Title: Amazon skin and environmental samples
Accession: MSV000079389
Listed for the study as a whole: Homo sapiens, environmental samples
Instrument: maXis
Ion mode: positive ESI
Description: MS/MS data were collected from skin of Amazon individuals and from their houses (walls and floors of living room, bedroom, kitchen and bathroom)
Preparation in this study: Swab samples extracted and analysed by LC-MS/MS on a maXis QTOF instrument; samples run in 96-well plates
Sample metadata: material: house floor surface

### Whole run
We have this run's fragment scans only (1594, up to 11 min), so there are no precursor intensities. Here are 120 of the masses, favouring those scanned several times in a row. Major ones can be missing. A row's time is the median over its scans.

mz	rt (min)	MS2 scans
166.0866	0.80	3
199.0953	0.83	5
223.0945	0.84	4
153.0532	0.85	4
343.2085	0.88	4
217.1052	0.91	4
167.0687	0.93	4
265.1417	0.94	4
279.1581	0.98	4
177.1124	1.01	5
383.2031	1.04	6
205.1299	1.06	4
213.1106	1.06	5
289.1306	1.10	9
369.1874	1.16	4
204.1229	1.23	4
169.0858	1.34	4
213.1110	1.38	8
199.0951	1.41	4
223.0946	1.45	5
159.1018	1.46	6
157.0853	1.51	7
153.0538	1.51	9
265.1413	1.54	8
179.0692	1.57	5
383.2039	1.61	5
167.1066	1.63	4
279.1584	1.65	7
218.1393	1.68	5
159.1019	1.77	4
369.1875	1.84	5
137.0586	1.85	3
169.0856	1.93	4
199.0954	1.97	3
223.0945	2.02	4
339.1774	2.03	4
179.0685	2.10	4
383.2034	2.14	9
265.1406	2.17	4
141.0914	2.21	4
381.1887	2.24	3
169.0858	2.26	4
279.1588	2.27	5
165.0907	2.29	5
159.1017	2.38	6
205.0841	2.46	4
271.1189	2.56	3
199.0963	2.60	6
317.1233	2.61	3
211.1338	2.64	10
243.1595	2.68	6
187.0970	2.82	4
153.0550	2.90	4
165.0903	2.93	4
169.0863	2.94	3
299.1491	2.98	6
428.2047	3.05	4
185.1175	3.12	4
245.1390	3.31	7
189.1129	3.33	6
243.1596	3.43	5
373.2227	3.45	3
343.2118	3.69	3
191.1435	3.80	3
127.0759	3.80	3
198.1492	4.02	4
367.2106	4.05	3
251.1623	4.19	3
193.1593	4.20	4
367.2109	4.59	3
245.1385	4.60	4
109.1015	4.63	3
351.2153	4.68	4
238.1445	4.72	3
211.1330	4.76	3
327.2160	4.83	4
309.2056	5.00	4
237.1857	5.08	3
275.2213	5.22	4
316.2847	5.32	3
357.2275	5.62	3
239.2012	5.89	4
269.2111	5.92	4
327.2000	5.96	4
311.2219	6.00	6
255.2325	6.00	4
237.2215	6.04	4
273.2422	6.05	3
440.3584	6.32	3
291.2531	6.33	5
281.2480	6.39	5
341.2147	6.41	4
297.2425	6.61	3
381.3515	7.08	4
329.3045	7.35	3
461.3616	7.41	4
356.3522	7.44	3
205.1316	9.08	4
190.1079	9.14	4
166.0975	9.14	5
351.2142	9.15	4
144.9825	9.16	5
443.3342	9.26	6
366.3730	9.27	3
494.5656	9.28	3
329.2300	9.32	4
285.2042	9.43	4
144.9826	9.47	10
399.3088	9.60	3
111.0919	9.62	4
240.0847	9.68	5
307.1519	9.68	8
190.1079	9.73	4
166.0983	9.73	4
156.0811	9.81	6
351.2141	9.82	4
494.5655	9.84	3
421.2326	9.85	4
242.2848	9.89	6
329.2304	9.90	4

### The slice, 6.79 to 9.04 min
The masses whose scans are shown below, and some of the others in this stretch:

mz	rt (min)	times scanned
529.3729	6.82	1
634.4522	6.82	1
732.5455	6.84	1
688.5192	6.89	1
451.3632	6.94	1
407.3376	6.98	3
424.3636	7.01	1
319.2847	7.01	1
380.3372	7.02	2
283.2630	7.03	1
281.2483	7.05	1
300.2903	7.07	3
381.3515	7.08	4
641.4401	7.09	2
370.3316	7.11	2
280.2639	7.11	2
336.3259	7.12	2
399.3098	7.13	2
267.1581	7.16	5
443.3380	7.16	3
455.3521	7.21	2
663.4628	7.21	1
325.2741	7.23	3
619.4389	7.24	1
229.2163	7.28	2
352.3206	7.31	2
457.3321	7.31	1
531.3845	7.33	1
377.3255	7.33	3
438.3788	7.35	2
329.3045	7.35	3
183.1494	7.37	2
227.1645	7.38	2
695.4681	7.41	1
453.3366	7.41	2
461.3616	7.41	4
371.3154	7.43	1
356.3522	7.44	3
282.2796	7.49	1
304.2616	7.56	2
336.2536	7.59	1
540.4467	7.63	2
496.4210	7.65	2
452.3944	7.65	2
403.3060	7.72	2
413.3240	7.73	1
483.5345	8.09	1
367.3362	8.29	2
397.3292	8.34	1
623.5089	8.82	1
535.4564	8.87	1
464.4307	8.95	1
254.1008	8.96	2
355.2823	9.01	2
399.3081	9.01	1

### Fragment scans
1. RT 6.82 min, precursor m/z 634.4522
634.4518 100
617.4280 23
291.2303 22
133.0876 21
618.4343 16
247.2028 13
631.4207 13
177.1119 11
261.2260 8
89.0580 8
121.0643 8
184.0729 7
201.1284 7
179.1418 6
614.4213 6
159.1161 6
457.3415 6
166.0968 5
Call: Fragments with one fitting formula: 166.0968 C8H12N3O+, 159.1161 C12H15+. No confident formula. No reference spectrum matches.

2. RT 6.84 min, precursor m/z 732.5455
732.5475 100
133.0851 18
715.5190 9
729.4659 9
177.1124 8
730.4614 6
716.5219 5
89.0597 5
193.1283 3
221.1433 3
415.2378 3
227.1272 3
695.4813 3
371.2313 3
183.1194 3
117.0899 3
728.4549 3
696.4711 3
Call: C36H78NO13+; most likely C36H74O13 as [M+NH4]+. No structure assigned.

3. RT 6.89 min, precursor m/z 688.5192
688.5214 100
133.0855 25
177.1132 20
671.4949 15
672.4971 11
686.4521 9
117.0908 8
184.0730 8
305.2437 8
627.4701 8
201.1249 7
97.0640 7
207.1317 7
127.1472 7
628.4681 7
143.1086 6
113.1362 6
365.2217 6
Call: Precursor loses NH3 to 671.4949. Fragments with one fitting formula: 127.1472 C9H19+. No confident formula. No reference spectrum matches.

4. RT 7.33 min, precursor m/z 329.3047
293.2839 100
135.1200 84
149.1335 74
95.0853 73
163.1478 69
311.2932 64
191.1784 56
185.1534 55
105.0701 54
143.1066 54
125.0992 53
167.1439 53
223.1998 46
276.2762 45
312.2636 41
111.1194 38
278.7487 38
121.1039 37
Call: Ion formula C20H41O3+; adduct and structure open.

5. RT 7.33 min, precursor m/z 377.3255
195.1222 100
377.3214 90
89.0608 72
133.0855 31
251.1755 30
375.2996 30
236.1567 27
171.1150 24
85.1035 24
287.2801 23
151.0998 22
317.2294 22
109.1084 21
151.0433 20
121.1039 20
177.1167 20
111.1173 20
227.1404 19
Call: Fragments with one fitting formula: 111.1173 C8H15+. No confident formula. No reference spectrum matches.

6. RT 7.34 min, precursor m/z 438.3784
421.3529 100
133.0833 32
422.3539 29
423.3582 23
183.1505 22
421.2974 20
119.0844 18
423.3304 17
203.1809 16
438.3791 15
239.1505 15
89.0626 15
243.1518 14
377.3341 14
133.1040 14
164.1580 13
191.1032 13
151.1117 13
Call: Ion formula C23H52NO6+; adduct and structure open. This scan alone may not settle the call. Some main peaks are unassigned, so the spectrum may be mixed.

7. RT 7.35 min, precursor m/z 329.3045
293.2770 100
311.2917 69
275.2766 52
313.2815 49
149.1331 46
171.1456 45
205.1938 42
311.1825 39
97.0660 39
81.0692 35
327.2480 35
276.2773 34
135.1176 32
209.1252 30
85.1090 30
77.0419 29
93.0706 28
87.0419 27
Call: Ion formula probably C20H41O3+. Some main peaks are unassigned, so the spectrum may be mixed.

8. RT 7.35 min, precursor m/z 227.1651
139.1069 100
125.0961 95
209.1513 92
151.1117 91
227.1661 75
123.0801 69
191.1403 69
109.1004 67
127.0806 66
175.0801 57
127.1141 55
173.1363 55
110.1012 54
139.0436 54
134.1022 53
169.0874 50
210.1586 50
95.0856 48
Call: Fragments with one fitting formula: 109.1004 C8H13+, 95.0856 C7H11+. No confident formula. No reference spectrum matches.

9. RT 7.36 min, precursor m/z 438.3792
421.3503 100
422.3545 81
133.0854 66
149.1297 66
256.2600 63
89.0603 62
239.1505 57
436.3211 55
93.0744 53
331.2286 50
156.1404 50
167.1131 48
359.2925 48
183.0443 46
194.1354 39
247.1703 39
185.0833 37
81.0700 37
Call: Ion formula C23H52NO6+; adduct and structure open. This scan alone may not settle the call.

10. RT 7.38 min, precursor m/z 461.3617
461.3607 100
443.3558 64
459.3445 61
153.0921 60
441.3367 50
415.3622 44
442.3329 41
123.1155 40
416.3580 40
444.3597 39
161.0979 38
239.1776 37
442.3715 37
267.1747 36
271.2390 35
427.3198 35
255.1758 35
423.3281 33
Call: Ion formula probably C29H49O4+.

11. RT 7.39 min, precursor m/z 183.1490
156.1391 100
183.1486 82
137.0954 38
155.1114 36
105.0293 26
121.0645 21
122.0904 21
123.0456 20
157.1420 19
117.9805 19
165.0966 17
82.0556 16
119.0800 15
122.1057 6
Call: Ion formula C10H19N2O+; adduct and structure open. This scan alone may not settle the call.

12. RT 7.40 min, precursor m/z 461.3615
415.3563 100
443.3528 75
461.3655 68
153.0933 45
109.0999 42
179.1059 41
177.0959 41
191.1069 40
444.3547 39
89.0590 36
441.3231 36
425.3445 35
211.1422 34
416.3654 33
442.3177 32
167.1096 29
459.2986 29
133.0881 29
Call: Ion formula probably C29H49O4+.

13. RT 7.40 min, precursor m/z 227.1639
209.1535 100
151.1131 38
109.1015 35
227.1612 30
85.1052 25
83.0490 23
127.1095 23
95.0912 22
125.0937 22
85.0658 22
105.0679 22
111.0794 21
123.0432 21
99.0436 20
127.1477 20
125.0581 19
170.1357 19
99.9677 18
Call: Ion formula C13H23O3+; adduct and structure open.

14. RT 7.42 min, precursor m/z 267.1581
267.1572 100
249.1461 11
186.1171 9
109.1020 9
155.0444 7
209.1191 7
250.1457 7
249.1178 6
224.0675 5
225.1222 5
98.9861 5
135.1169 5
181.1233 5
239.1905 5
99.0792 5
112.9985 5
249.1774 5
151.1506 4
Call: Ion formula probably C15H23O4+. This scan alone may not settle the call.

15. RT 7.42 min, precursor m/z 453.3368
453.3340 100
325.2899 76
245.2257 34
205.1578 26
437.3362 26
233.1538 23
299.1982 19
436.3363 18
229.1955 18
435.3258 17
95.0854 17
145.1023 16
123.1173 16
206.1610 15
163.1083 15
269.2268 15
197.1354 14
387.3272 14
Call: Ion formula C30H45O3+; adduct and structure open.

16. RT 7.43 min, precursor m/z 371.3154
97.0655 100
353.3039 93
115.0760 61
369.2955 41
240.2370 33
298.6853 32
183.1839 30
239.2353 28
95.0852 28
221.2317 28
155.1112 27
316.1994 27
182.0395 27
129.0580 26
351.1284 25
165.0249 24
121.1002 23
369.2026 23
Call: Ion formula C22H43O4+; adduct and structure open. Some main peaks are unassigned, so the spectrum may be mixed.

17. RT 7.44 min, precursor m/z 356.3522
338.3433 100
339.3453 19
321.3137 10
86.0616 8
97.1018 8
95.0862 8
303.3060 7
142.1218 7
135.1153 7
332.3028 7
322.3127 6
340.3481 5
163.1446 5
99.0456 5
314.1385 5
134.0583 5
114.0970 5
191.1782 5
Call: C22H46NO2+; most likely C22H45NO2 as [M+H]+. No structure assigned. Estimated probability 0.80.
Peaks: 95.0862 C7H11+ | 97.1018 C7H13+ | 142.1218 C8H16NO+ | 303.3060 C22H39+ (loss of 2 H2O + NH3) | 321.3137 C22H41O+ (loss of H2O + NH3) | 338.3433 C22H44NO+ (loss of H2O)

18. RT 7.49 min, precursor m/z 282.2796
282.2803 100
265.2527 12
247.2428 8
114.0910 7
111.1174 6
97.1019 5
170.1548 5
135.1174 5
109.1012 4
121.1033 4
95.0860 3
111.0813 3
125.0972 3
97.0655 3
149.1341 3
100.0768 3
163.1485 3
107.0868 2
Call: A weak lead: FA 18:1 amide, C18H35NO, [M+H]+. Estimated probability 0.52.
Peaks: 95.0860 C7H11+ | 97.0655 C6H9O+ | 97.1019 C7H13+ | 109.1012 C8H13+ | 111.0813 C7H11O+ | 111.1174 C8H15+ | 114.0910 C6H12NO+ | 135.1174 C10H15+ | 170.1548 C10H20NO+ | 247.2428 C18H31+ (loss of H2O + NH3) | 265.2527 C18H33O+ (loss of NH3) | 282.2803 C18H36NO+ precursor

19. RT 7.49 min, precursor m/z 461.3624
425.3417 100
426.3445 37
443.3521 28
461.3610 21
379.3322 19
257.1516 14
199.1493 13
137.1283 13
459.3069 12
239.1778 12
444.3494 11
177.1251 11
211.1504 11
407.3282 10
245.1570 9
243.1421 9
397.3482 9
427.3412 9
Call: Ion formula C29H49O4+; adduct and structure open.

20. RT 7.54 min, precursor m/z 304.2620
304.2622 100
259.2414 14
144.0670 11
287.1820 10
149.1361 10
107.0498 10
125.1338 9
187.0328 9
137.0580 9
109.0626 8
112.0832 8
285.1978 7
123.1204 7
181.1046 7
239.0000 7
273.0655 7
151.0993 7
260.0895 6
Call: Appears at about the same time as scan 18, and together they fit one molecule, C18H35NO, as [M+H]+ there and [M+Na]+ here. Without that clue: Precursor loses CH3NO to 259.2414. No confident formula. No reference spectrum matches.

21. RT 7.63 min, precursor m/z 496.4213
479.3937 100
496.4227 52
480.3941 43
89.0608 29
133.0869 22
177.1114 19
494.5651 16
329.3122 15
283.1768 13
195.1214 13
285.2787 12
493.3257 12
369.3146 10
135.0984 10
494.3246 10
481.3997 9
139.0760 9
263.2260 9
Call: Ion formula probably C26H58NO7+. Estimated probability 0.57.
Candidates for C26H54O7 [M+NH4]+, with the chance of each: 3,6,9,12,15,18-Hexaoxadotriacontan-1-ol, CCCCCCCCCCCCCCOCCOCCOCCOCCOCCOCCO: 20% | none of these: 80%
Peaks: 139.0760 C8H11O2+ | 195.1214 C8H19O5+ | 283.1768 C12H27O7+ | 479.3937 C26H55O7+ (loss of NH3) | 496.4227 C26H58NO7+ precursor

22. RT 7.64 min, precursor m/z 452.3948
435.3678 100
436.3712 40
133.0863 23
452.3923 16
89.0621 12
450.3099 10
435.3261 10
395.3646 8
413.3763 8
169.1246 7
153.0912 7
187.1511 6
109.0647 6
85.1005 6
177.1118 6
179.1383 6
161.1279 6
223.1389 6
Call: C24H54NO6+; most likely C24H50O6 as [M+NH4]+. No structure assigned. Estimated probability 0.92. Class: Organooxygen compounds. This scan alone may not settle the call.
Candidates for C24H50O6 [M+NH4]+, with the chance of each: CCCCCCCCCCCCCCOCCOCCOCCOCCOCCO: 47% | none of these: 53%
Peaks: 85.1005 C6H13+ | 109.0647 C7H9O+ | 153.0912 C9H13O2+ | 435.3678 C24H51O6+ (loss of NH3) | 452.3923 C24H54NO6+ precursor

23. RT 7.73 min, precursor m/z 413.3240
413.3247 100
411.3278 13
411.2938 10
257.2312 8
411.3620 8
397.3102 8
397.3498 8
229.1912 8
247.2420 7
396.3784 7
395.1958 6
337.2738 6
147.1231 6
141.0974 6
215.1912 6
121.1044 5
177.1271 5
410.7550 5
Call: Ion formula probably C22H46NaO5+. This ion alone may not settle the call.

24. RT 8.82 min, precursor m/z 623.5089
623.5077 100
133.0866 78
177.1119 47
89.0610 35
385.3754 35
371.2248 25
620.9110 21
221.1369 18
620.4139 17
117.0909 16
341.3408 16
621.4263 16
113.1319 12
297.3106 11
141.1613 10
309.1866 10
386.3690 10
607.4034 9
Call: Tentatively CCCCCCCCCCCCCCCCCCOCCOCCOCCOCCOCCOCCOCCOCCO or a related isomer (C34H70O9, [M+H]+).

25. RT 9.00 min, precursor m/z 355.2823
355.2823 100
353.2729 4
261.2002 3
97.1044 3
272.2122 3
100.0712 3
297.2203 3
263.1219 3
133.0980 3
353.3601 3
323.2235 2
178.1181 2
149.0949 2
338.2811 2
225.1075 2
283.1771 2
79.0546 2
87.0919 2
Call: Fragments with one fitting formula: 87.0919 C4H11N2+, 79.0546 C6H7+. No confident formula. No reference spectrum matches.

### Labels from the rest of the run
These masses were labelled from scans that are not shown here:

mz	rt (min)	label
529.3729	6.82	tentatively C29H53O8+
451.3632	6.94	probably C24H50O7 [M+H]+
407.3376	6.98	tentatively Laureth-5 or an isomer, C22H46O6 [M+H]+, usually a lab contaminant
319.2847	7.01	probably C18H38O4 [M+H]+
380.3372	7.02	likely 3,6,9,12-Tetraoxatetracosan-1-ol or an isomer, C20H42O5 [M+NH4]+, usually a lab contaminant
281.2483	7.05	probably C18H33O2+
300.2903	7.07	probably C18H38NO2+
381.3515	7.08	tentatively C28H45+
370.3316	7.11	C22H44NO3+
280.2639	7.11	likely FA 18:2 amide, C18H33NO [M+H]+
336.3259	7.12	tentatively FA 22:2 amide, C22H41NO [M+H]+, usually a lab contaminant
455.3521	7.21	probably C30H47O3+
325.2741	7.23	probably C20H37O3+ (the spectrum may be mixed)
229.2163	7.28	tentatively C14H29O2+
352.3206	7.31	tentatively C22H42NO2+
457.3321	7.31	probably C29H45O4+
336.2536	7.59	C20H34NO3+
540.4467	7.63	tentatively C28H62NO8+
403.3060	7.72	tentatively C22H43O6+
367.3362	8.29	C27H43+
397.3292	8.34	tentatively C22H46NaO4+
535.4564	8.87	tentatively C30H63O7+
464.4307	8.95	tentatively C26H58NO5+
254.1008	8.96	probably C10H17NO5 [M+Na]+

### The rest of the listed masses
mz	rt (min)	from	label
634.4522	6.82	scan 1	unassigned
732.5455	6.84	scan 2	probably C36H74O13 [M+NH4]+
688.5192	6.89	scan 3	unassigned
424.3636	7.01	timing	probably [M+NH4]+ of the molecule that gives 407.3376 (tentatively Laureth-5 or an isomer), usually a lab contaminant
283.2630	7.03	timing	probably [M+H-2H2O]+ of the molecule that gives 319.2847 (C18H38O4)
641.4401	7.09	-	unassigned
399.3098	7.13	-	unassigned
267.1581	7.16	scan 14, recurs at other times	tentatively C15H23O4+ (perhaps background, or a peak's tail)
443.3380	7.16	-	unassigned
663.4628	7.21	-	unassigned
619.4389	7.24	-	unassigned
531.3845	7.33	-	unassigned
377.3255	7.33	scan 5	unassigned
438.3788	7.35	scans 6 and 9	probably C23H52NO6+ (the spectrum may be mixed)
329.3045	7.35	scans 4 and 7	probably C20H41O3+
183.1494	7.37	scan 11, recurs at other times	probably C10H19N2O+ (perhaps background, or a peak's tail)
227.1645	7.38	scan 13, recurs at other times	probably C13H23O3+ (perhaps background, or a peak's tail)
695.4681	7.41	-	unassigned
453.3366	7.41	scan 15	probably C30H45O3+
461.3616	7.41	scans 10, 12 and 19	tentatively C29H49O4+
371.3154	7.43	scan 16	probably C22H43O4+ (the spectrum may be mixed)
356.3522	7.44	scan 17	probably C22H45NO2 [M+H]+
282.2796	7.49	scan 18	tentatively FA 18:1 amide, C18H35NO [M+H]+, usually a lab contaminant
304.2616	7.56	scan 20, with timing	probably [M+Na]+ of the molecule that gives 282.2796 (tentatively FA 18:1 amide), usually a lab contaminant
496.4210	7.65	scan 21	tentatively C26H58NO7+
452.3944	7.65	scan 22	probably C24H50O6 [M+NH4]+
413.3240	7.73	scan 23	tentatively C22H46NaO5+
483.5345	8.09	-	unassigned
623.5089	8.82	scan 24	tentatively CCCCCCCCCCCCCCCCCCOCCOCCOCCOCCOCCOCCOCCOCCO or an isomer, C34H70O9 [M+H]+, usually a lab contaminant
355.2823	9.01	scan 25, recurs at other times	unassigned (perhaps background, or a peak's tail)
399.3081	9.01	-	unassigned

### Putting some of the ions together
- At 6.98 min, 2 masses probably come from one molecule, tentatively Laureth-5 or an isomer (C22H46O6), usually a lab contaminant: 407.3376 [M+H]+ and 424.3636 [M+NH4]+.
- At 7.01 min, 2 masses probably come from one molecule, C18H38O4: 319.2847 [M+H]+ and 283.2630 [M+H-2H2O]+.
- At 7.49 min, 2 masses probably come from one molecule, tentatively FA 18:1 amide (C18H35NO), usually a lab contaminant: 282.2796 [M+H]+ and 304.2616 [M+Na]+.